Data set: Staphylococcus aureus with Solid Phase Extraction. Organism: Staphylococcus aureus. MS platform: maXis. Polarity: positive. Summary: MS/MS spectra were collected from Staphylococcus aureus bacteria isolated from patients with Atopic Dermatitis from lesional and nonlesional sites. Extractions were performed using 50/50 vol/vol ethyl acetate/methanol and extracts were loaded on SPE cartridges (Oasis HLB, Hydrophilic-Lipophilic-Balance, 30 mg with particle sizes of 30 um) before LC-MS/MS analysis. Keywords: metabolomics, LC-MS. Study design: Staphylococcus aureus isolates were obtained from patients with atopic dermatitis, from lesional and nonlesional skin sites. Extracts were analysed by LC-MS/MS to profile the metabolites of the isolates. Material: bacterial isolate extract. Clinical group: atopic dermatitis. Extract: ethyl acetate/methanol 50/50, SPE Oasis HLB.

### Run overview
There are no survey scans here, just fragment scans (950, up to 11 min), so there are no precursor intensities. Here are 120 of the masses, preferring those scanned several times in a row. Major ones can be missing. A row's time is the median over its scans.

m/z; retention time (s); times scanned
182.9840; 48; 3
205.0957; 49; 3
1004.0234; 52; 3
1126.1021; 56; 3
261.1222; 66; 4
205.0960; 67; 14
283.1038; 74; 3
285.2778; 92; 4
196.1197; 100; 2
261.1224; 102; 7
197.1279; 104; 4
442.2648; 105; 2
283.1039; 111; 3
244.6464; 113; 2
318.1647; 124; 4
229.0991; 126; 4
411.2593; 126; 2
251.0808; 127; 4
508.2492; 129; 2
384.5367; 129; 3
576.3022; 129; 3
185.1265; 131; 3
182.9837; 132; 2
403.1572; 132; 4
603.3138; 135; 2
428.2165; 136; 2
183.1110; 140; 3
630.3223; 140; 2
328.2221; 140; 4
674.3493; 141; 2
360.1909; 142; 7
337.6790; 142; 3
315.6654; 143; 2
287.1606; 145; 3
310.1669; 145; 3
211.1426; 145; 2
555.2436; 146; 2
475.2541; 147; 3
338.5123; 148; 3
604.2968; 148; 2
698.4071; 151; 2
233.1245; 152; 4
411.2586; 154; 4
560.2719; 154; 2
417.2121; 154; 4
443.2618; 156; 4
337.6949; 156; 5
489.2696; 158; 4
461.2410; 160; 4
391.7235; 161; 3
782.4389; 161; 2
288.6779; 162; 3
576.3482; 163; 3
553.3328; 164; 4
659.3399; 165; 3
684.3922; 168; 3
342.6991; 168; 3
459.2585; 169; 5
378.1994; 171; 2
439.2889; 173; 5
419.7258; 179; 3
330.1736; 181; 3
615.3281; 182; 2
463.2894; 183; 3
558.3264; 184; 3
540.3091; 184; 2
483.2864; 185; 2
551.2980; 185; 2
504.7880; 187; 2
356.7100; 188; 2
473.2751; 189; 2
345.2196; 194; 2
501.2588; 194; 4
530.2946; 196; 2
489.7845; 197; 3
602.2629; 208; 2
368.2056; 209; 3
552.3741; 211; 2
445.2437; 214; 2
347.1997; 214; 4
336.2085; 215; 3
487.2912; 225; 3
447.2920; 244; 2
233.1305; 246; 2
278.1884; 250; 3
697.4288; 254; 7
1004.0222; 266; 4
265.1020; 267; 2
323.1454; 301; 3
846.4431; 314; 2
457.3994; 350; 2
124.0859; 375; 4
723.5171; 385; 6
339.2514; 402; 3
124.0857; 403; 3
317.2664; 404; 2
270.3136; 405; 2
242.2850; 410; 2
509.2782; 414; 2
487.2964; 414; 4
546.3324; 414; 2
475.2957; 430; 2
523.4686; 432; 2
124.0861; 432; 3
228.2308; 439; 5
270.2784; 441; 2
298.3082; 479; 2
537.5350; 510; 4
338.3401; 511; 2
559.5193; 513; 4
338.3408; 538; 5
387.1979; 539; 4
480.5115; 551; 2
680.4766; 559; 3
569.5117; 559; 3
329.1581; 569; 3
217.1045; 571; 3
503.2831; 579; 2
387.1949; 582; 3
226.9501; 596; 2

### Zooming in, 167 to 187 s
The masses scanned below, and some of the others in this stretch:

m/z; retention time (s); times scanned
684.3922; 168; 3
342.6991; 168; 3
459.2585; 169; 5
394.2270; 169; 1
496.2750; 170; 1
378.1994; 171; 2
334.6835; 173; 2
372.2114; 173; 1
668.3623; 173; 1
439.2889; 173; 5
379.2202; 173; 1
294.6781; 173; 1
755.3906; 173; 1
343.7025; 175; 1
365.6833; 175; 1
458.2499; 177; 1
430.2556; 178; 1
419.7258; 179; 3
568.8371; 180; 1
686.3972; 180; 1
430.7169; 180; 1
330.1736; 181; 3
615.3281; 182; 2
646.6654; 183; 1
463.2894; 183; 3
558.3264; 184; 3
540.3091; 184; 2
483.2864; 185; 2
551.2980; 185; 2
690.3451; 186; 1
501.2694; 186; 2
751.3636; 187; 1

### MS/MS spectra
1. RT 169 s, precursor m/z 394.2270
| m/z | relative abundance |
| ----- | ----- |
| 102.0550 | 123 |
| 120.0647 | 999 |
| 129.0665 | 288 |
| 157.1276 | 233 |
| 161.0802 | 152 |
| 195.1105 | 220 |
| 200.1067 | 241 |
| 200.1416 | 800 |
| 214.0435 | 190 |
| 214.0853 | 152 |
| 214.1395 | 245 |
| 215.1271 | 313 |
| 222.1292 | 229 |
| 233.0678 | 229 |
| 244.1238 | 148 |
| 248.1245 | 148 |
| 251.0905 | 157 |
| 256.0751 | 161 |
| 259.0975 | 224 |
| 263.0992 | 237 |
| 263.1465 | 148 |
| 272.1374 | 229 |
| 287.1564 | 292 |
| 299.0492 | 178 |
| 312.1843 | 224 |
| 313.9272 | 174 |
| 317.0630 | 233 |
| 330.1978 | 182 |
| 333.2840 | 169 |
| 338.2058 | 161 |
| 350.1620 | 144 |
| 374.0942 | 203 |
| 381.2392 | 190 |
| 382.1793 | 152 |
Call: Fragments with one fitting formula: 120.0647 C4H10NO3+, 102.0550 C4H8NO2+. Formula: undetermined. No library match.

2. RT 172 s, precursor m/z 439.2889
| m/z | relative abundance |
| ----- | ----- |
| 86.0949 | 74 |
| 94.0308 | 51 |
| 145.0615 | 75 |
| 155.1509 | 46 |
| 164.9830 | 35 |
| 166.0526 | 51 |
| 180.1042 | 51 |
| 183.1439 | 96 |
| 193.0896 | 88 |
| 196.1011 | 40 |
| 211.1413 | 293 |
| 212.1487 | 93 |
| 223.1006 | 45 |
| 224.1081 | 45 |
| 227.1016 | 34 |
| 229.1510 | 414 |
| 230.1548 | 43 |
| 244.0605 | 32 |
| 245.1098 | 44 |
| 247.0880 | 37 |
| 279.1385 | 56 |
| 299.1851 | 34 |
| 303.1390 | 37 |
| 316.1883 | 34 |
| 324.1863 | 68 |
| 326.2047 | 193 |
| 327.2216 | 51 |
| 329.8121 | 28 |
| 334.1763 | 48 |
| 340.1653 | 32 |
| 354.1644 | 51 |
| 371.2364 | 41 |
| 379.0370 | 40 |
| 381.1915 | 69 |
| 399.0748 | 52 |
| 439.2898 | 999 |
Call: Ion formula C22H39N4O5+; adduct and structure open. A better scan would help confirm this.

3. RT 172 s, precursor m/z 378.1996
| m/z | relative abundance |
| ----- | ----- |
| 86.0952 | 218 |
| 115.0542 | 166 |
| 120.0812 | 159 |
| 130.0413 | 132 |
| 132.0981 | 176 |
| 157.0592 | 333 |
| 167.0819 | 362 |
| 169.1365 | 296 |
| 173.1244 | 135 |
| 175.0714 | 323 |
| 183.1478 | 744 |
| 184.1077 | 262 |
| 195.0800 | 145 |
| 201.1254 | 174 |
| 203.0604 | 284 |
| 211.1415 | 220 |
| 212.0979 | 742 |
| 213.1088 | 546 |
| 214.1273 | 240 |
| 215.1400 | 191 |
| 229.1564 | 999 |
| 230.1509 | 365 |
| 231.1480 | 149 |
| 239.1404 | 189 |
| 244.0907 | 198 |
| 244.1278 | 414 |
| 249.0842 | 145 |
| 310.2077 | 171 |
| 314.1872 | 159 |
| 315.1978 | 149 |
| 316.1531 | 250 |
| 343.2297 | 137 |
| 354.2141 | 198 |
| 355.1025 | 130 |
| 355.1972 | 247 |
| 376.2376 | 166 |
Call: Ion formula probably C19H28N3O5+. This spectrum alone may not be enough to confirm it.
Annotated peaks: 86.0952: C5H12N+; 115.0542: C9H7+; 120.0812: C8H10N+; 157.0592: C6H9N2O3+; 167.0819: C8H11N2O2+; 175.0714: C6H11N2O4+; 183.1478: C10H19N2O+; 184.1077: C8H14N3O2+; 195.0800: C14H11O+; 201.1254: C14H17O+; 211.1415: C11H19N2O2+; 231.1480: C14H19N2O+; 244.0907: C9H14N3O5+; 244.1278: C10H18N3O4+; 249.0842: C12H13N2O4+; 314.1872: C18H24N3O2+ loss of CH2O2 + H2O; 316.1531: C18H22NO4+ loss of CH6N2O
Possible structures for C19H27N3O5 [M+H]+ (probability): 0.40 Tyr-Pro-Val, CC(C)C(NC(=O)C1CCCN1C(=O)C(N)Cc1ccc(O)cc1)C(=O)O; 0.60 none of these

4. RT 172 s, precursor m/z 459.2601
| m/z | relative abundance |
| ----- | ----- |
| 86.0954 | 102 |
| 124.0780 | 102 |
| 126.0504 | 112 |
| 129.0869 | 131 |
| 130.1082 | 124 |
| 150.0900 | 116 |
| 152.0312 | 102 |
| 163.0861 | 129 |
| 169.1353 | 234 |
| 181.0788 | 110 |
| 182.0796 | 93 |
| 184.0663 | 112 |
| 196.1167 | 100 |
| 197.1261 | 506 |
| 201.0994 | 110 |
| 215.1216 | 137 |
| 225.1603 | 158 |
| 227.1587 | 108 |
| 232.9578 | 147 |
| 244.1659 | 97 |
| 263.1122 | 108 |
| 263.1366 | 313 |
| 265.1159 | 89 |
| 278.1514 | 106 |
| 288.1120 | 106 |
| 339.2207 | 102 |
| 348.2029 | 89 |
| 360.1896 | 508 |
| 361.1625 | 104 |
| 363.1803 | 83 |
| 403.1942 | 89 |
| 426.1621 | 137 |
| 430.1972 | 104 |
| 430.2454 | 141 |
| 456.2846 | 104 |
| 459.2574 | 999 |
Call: Ion formula probably C24H35N4O5+. A better scan would help confirm this.
Annotated peaks: 86.0954: C5H12N+; 150.0900: C9H12NO+; 163.0861: C9H11N2O+; 182.0796: C9H12NO3+; 196.1167: C7H18NO5+; 197.1261: C10H17N2O2+; 225.1603: C12H21N2O2+; 263.1122: C12H15N4O3+; 265.1159: C13H17N2O4+; 360.1896: C19H26N3O4+ loss of C5H9NO; 361.1625: C21H21N4O2+; 363.1803: C21H23N4O2+; 403.1942: C20H27N4O5+ loss of C4H8; 459.2574: C24H35N4O5+ precursor
Possible structures for C24H34N4O5 [M+H]+ (probability): 0.06 CC(C)C(N)C(=O)N1CCCC1C(=O)N1CCCC1C(=O)NC(Cc1ccccc1)C(=O)O (in silico); 0.04 CC(C)C(N)C(=O)N1CCCC1C(=O)NC(Cc1ccccc1)C(=O)N1CCCC1C(=O)O (in silico); 0.90 none of these

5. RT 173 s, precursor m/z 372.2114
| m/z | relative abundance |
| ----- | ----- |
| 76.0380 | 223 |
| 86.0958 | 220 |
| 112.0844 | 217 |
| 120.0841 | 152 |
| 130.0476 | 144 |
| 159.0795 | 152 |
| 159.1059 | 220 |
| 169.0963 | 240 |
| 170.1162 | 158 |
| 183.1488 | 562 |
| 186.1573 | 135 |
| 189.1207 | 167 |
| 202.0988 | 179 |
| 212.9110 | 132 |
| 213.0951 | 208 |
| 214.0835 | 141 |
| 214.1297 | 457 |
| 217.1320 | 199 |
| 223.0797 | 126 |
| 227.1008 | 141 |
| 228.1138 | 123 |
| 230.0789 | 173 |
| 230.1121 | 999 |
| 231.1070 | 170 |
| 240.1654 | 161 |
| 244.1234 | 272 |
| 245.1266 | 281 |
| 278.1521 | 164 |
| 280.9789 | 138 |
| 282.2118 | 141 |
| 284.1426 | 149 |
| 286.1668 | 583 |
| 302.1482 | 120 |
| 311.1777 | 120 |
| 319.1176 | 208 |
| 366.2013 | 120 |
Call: Fragments with one fitting formula: 86.0958 C5H12N+, 76.0380 C2H6NO2+. Formula: undetermined. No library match.

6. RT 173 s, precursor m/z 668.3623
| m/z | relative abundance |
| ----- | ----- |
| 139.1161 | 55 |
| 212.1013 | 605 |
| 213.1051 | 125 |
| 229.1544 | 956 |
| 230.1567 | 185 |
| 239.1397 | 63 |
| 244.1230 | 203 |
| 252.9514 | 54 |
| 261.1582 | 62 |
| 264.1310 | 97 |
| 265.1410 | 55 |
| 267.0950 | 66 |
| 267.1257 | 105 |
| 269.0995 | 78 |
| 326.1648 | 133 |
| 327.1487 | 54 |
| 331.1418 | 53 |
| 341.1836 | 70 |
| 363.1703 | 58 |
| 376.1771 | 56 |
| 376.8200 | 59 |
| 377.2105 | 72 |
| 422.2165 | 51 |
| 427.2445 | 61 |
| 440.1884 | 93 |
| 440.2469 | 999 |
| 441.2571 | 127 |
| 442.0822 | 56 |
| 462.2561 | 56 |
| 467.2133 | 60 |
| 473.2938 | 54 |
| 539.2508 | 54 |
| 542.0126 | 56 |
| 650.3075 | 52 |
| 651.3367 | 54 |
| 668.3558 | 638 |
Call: Likely formula C30H49N7O10 ([M+H]+, ion C30H50N7O10+). A better scan would help confirm this.
Annotated peaks: 212.1013: C9H14N3O3+; 229.1544: C11H21N2O3+; 244.1230: C5H18N5O6+; 261.1582: C15H21N2O2+; 267.1257: C15H15N4O+; 377.2105: C14H29N6O6+; 467.2133: C21H31N4O8+; 539.2508: C28H35N4O7+; 651.3367: C30H47N6O10+ loss of NH3; 668.3558: C30H50N7O10+ precursor

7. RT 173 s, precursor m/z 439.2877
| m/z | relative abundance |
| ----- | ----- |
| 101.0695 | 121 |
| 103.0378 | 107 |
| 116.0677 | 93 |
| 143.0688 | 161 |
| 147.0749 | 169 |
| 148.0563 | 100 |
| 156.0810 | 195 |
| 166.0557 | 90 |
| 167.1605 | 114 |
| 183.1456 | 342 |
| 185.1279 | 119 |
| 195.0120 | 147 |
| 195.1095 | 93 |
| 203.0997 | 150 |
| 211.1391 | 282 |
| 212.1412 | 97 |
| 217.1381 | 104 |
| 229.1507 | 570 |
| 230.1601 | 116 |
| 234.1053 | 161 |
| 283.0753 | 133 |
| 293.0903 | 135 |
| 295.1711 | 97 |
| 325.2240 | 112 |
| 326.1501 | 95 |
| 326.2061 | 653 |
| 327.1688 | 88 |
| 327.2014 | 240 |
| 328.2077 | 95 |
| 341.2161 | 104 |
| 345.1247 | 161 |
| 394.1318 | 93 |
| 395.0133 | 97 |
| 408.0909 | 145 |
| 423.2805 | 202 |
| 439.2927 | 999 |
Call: Likely formula C22H38N4O5 ([M+H]+, ion C22H39N4O5+). A better scan would help confirm this.
Annotated peaks: 101.0695: C4H9N2O+; 103.0378: C4H7O3+; 143.0688: C7H11O3+; 147.0749: C5H11N2O3+; 156.0810: C11H10N+; 185.1279: C9H17N2O2+; 203.0997: C8H15N2O4+; 211.1391: C6H19N4O4+; 234.1053: C8H16N3O5+; 295.1711: C20H23O2+; 326.2061: C16H28N3O4+; 327.1688: C14H23N4O5+; 327.2014: C15H27N4O4+; 341.2161: C16H29N4O4+ loss of C6H10O; 439.2927: C22H39N4O5+ precursor

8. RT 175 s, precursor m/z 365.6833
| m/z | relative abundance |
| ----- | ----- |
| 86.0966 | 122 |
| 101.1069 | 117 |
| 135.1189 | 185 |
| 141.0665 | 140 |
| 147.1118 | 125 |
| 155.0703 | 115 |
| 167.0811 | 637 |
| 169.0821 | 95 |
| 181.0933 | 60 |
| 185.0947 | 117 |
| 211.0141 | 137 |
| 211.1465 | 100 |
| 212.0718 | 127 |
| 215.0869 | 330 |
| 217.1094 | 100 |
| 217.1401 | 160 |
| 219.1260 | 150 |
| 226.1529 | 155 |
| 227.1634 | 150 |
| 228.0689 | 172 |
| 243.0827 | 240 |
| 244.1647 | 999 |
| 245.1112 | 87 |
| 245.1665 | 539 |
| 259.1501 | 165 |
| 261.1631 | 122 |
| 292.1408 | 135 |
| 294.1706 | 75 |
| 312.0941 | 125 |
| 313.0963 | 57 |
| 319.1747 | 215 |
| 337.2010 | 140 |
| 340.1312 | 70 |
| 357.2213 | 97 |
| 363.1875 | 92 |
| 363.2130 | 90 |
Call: Fragments with one fitting formula: 101.1069 C5H13N2+, 86.0966 C5H12N+. Formula: undetermined. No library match.

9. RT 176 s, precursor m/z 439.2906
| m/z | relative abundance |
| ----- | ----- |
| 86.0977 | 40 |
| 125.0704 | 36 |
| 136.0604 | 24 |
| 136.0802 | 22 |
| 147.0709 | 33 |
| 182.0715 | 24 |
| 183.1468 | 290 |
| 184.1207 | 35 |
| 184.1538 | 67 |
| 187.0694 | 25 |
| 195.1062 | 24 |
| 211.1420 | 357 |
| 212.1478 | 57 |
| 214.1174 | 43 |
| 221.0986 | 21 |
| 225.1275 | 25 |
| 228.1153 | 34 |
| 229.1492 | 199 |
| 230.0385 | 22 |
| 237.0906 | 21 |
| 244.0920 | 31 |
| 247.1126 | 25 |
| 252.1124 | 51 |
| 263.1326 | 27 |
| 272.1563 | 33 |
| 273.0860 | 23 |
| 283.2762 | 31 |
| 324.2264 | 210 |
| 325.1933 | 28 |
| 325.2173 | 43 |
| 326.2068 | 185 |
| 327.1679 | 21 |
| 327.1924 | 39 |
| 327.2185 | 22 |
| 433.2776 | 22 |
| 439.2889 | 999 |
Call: Likely formula C22H38N4O5 ([M+H]+, ion C22H39N4O5+). A better scan would help confirm this.
Annotated peaks: 86.0977: C5H12N+; 125.0704: C6H9N2O+; 136.0604: C4H10NO4+; 182.0715: C11H8N3+; 183.1468: C10H19N2O+; 187.0694: C7H11N2O4+; 195.1062: C5H15N4O4+; 211.1420: C11H19N2O2+; 214.1174: C9H16N3O3+; 225.1275: C16H17O+; 237.0906: C16H13O2+; 244.0920: C9H14N3O5+; 263.1326: C9H19N4O5+; 283.2762: C17H35N2O+; 324.2264: C17H30N3O3+; 325.1933: C20H25N2O2+; 327.1679: C14H23N4O5+; 439.2889: C22H39N4O5+ precursor

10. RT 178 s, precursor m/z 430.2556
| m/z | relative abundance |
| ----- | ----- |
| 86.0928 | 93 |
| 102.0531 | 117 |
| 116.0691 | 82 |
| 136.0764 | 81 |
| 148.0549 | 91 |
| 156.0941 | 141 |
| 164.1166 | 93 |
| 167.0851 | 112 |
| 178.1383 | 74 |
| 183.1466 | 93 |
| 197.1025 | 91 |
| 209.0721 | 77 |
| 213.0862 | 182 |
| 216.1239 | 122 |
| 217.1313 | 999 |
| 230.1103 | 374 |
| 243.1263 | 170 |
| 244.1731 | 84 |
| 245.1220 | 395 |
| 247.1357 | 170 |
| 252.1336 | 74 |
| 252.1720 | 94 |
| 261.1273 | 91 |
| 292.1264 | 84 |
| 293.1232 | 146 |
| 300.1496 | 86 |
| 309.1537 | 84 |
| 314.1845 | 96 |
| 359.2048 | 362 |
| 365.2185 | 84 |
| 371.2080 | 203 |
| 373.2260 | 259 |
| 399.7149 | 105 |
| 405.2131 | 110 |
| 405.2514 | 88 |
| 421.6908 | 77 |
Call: Fragments with one fitting formula: 116.0691 C5H10NO2+, 102.0531 C4H8NO2+. Formula: undetermined. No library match.

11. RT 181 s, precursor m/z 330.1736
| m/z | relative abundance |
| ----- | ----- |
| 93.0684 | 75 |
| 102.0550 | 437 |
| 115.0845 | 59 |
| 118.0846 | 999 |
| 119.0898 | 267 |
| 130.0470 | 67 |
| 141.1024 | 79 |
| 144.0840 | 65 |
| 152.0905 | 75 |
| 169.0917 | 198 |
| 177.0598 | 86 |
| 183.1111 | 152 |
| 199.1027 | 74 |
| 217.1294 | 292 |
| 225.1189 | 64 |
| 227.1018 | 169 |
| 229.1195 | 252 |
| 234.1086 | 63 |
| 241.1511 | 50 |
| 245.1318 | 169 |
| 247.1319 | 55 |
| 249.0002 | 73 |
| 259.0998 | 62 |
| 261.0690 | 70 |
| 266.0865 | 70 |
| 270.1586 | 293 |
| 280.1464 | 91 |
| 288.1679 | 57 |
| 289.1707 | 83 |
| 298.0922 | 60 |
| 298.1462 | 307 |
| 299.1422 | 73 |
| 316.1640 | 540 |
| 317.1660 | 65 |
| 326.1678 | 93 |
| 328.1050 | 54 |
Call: Neutral losses: CH4O to 298.1462. Fragments with one fitting formula: 118.0846 C5H12NO2+, 115.0845 C5H11N2O+, 102.0550 C4H8NO2+. Formula: undetermined. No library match.

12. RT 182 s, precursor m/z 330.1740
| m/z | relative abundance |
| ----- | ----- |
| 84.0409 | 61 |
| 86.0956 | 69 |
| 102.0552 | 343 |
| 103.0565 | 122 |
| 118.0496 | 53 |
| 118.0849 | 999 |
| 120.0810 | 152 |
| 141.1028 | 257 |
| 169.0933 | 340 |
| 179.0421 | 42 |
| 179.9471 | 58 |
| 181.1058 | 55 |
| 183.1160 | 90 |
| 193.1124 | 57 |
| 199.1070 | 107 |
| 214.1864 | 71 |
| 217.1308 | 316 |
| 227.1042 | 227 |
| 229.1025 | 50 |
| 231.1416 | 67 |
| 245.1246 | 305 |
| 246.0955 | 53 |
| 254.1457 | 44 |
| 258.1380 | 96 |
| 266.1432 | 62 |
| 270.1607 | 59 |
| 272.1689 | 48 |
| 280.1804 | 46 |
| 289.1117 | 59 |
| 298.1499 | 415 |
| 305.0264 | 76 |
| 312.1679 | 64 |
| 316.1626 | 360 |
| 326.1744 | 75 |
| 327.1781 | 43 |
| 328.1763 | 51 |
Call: Neutral losses: CH4O to 298.1499. Fragments with one fitting formula: 118.0849 C5H12NO2+, 102.0552 C4H8NO2+, 86.0956 C5H12N+. Formula: undetermined. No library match.

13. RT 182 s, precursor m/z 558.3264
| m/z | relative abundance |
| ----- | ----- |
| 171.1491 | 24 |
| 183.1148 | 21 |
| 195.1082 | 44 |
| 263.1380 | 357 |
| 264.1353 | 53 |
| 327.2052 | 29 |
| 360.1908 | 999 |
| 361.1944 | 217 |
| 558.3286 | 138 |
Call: [M+H]+ of C29H43N5O6; probably CC(C)C(N)C(=O)NC(C(=O)N1CCCC1C(=O)N1CCCC1C(=O)NC(Cc1ccccc1)C(=O)O)C(C)C or a near isomer.
Annotated peaks: 195.1082: C5H15N4O4+; 263.1380: C14H19N2O3+; 360.1908: C19H26N3O4+; 558.3286: C29H44N5O6+ precursor

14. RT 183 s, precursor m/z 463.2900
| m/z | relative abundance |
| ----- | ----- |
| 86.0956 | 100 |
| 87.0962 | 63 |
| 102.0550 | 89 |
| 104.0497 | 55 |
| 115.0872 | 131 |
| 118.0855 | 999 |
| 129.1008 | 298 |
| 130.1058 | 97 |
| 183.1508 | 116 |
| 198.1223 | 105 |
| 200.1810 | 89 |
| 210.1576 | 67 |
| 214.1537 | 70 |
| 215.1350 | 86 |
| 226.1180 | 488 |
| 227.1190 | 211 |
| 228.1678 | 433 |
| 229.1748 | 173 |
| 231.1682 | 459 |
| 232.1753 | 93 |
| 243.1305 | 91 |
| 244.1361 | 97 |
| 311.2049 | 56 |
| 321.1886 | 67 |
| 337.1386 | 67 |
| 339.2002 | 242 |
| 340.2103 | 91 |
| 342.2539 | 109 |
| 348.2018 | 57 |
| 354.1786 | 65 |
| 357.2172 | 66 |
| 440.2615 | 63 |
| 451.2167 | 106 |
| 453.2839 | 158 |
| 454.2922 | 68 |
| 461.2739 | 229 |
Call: Fragments with one fitting formula: 118.0855 C5H12NO2+, 115.0872 C5H11N2O+, 102.0550 C4H8NO2+, 86.0956 C5H12N+. Formula: undetermined. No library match.

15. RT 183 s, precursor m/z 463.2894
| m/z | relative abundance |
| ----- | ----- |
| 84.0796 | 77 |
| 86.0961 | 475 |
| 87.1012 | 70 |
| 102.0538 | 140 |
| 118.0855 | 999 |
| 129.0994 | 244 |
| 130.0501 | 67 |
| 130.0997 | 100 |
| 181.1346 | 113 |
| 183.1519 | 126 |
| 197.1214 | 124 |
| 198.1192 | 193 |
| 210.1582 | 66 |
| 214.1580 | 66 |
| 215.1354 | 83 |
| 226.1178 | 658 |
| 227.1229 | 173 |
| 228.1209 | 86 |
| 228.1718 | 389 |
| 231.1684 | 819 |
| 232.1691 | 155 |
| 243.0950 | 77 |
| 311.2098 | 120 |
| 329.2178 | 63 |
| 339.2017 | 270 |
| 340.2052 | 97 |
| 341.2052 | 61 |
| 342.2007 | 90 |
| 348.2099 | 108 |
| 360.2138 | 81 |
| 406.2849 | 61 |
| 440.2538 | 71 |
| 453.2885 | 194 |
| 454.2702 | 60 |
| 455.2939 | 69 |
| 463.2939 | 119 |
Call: Fragments with one fitting formula: 118.0855 C5H12NO2+, 102.0538 C4H8NO2+, 86.0961 C5H12N+, 84.0796 C5H10N+. Formula: undetermined. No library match.

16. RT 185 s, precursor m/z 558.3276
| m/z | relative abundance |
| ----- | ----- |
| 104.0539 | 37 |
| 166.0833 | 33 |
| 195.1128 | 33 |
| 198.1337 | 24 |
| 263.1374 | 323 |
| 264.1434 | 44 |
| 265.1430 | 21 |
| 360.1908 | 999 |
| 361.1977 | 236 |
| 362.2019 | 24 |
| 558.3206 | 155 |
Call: [M+H]+ of C29H43N5O6; probably CC(C)C(N)C(=O)NC(C(=O)N1CCCC1C(=O)N1CCCC1C(=O)NC(Cc1ccccc1)C(=O)O)C(C)C or a near isomer.
Annotated peaks: 263.1374: C14H19N2O3+; 360.1908: C19H26N3O4+; 361.1977: C21H29O5+; 558.3206: C29H44N5O6+ precursor

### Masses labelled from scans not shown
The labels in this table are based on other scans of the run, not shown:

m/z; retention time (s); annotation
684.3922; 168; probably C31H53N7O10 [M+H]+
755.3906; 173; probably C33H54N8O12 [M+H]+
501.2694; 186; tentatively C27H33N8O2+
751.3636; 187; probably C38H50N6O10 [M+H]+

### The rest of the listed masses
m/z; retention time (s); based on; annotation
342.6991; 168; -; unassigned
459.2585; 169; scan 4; tentatively C24H35N4O5+
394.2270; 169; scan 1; unassigned
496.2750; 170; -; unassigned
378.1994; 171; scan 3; tentatively C19H28N3O5+
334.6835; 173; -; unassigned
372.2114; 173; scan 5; unassigned
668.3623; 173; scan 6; probably C30H49N7O10 [M+H]+
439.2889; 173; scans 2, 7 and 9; probably C22H38N4O5 [M+H]+
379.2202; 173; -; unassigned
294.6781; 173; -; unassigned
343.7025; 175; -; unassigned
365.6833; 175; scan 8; unassigned
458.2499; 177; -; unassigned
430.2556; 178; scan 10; unassigned
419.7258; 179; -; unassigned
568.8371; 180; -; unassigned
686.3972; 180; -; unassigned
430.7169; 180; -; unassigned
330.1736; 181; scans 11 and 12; unassigned
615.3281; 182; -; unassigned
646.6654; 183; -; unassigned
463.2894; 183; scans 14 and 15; unassigned
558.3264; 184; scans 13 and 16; likely CC(C)C(N)C(=O)NC(C(=O)N1CCCC1C(=O)N1CCCC1C(=O)NC(Cc1ccccc1)C(=O)O)C(C)C or an isomer, C29H43N5O6 [M+H]+
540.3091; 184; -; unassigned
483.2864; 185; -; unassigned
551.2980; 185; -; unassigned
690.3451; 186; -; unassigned